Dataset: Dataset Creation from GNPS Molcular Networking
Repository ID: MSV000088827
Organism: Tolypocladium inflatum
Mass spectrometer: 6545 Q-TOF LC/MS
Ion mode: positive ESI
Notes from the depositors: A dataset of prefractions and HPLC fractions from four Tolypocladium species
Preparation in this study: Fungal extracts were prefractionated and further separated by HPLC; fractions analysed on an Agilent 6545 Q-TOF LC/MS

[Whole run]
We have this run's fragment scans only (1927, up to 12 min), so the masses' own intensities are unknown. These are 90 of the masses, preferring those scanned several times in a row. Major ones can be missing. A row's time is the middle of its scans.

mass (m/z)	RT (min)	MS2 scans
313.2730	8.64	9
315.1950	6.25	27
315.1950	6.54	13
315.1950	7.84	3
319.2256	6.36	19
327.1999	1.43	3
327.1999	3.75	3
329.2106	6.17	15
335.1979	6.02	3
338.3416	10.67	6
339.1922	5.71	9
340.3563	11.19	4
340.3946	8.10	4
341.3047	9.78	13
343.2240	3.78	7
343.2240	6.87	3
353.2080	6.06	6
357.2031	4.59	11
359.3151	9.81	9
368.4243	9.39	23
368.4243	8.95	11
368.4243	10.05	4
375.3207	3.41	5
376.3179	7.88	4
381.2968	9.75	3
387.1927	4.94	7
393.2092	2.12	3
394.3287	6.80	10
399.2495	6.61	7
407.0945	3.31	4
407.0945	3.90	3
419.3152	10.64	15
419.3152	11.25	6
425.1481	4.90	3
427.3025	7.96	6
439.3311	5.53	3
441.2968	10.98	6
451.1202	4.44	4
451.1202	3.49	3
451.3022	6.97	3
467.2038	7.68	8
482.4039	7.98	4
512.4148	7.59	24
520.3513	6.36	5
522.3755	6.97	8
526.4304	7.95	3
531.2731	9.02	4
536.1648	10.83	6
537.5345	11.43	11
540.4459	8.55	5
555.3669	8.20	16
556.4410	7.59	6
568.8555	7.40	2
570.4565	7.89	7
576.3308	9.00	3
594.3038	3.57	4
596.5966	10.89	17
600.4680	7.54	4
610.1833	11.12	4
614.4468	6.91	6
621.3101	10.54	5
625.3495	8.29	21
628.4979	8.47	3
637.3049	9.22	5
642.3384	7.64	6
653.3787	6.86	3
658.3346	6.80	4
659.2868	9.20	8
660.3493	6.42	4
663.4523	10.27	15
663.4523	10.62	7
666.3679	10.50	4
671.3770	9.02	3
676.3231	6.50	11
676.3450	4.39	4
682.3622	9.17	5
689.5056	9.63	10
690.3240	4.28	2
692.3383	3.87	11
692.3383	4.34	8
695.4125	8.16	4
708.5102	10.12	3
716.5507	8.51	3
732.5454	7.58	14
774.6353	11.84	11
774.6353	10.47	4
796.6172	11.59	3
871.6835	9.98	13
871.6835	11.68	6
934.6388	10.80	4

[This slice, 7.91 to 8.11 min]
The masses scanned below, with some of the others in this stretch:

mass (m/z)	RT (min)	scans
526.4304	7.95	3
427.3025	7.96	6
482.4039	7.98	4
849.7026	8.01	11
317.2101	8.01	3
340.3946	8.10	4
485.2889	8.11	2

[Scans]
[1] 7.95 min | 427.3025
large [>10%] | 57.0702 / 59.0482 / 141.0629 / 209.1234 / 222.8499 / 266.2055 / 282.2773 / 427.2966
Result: By mass alone: 59.0482 C3H7O+, 57.0702 C4H9+.

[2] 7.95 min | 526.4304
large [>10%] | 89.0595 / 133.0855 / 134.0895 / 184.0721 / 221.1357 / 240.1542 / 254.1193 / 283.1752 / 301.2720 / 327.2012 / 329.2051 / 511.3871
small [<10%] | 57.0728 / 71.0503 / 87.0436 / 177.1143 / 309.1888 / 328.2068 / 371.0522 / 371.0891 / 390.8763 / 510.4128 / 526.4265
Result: By mass alone: 89.0595 C4H9O2+, 87.0436 C4H7O2+.

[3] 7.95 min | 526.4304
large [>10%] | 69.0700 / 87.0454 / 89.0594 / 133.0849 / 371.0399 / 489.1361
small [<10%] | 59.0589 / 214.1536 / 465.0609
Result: Best ion formula, uncertain: C27H60NO8+.
Chance of each structure for C27H56O8 [M+NH4]+:
- CCCCCCCCCCCCCOCCOCCOCCOCCOCCOCCOCCO (13%)
- CC(C)CCCCCCCCCCOCCOCCOCCOCCOCCOCCOCCO (3%)
- CCCCC(CCCC)(CCCC)OOCCOCCOCCOCCCCOCCOCCO (3%)
- not listed (81%)
Assigned peaks:
- 69.0700 C5H9+

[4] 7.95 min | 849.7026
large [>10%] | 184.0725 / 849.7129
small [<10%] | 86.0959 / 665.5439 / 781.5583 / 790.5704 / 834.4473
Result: Best ion formula, uncertain: C47H98N2O8P+.
Assigned peaks:
- 86.0959 C5H12N+
- 184.0725 C5H15NO4P+
- 665.5439 C37H78O7P+
- 849.7129 C47H98N2O8P+ (precursor)

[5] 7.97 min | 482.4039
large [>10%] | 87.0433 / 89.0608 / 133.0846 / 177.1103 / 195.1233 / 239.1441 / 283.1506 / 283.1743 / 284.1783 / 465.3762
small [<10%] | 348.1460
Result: Best ion formula, uncertain: C25H56NO7+. The call may need more than this one scan.

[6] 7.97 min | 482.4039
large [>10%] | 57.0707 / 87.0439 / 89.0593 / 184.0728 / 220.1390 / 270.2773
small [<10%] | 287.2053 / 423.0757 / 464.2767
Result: By mass alone: 89.0593 C4H9O2+, 87.0439 C4H7O2+, 57.0707 C4H9+.

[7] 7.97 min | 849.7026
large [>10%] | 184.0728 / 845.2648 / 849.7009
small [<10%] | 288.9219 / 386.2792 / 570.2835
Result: Probably PC 39:0, C47H94NO8P, as [M+NH4]+.
Assigned peaks:
- 184.0728 C5H15NO4P+
- 386.2792 C21H41NO3P+
- 849.7009 C47H98N2O8P+ (precursor)

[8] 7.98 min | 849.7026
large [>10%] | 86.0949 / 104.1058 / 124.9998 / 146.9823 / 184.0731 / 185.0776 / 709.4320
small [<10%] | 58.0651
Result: The ion is C47H98N2O8P+.
Assigned peaks:
- 58.0651 C3H8N+
- 104.1058 C5H14NO+
- 124.9998 C2H6O4P+
- 184.0731 C5H15NO4P+

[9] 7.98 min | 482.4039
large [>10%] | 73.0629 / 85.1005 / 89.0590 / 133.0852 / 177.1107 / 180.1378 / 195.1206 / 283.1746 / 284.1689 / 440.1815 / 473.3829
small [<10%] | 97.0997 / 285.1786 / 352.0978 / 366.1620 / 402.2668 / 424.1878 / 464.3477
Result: By mass alone: 89.0590 C4H9O2+, 85.1005 C6H13+.

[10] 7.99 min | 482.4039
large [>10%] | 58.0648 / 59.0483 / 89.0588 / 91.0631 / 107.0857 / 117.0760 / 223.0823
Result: By mass alone: 107.0857 C8H11+, 89.0588 C4H9O2+, 59.0483 C3H7O+, 58.0648 C3H8N+.

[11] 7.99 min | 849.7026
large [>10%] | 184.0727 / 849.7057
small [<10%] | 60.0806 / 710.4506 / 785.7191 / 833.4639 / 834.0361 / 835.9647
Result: Best ion formula, uncertain: C47H98N2O8P+.
Assigned peaks:
- 60.0806 C3H10N+
- 184.0727 C5H15NO4P+
- 849.7057 C47H98N2O8P+ (precursor)

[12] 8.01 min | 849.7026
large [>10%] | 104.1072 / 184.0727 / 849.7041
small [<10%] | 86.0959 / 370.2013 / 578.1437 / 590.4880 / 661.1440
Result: The ion is C47H98N2O8P+. Class: Glycerophospholipids.
Assigned peaks:
- 86.0959 C5H12N+
- 104.1072 C5H14NO+
- 184.0727 C5H15NO4P+
- 590.4880 C33H69NO5P+
- 849.7041 C47H98N2O8P+ (precursor)

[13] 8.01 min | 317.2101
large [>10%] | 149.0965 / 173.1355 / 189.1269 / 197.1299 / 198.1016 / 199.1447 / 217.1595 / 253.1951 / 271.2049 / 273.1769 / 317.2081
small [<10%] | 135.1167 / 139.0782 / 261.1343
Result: The ion is C20H29O3+.
Assigned peaks:
- 135.1167 C10H15+
- 149.0965 C10H13O+
- 189.1269 C13H17O+
- 217.1595 C15H21O+
- 253.1951 C19H25+ (loss of CH2O2 + H2O)
- 271.2049 C19H27O+ (loss of CH2O2)
- 317.2081 C20H29O3+ (precursor)

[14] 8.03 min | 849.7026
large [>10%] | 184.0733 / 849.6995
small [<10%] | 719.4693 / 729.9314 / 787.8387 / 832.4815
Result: Probably PC 39:0, C47H94NO8P, as [M+NH4]+.
Assigned peaks:
- 184.0733 C5H15NO4P+
- 849.6995 C47H98N2O8P+ (precursor)

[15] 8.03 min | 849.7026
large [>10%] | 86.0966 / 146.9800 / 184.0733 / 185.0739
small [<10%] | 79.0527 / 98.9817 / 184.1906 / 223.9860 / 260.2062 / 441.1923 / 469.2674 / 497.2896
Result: Best ion formula, uncertain: C47H98N2O8P+.
Assigned peaks:
- 86.0966 C5H12N+
- 184.0733 C5H15NO4P+
- 469.2674 C20H42N2O8P+

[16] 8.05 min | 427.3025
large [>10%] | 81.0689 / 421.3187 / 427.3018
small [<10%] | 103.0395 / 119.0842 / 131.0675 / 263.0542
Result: Best ion formula, uncertain: C22H44NaO6+.

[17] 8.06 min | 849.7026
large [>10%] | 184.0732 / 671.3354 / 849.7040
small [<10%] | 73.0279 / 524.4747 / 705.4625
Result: Probably PC 39:0, C47H94NO8P, as [M+NH4]+.
Assigned peaks:
- 73.0279 C3H5O2+
- 184.0732 C5H15NO4P+
- 849.7040 C47H98N2O8P+ (precursor)

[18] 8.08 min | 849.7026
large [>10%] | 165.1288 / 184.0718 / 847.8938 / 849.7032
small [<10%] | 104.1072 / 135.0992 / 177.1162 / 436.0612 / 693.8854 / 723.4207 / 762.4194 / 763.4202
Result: Probably PC 39:0, C47H94NO8P, as [M+NH4]+.
Assigned peaks:
- 104.1072 C5H14NO+
- 849.7032 C47H98N2O8P+ (precursor)

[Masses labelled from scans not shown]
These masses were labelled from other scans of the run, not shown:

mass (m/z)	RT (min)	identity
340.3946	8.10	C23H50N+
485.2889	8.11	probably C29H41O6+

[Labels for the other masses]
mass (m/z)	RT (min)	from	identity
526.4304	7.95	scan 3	tentatively C27H60NO8+
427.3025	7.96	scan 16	tentatively C22H44NaO6+
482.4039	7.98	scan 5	tentatively C25H56NO7+
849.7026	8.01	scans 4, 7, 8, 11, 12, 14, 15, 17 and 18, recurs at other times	likely PC 39:0, C47H94NO8P [M+NH4]+ (perhaps background, or a peak's tail)
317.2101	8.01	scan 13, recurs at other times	C20H29O3+ (perhaps background, or a peak's tail)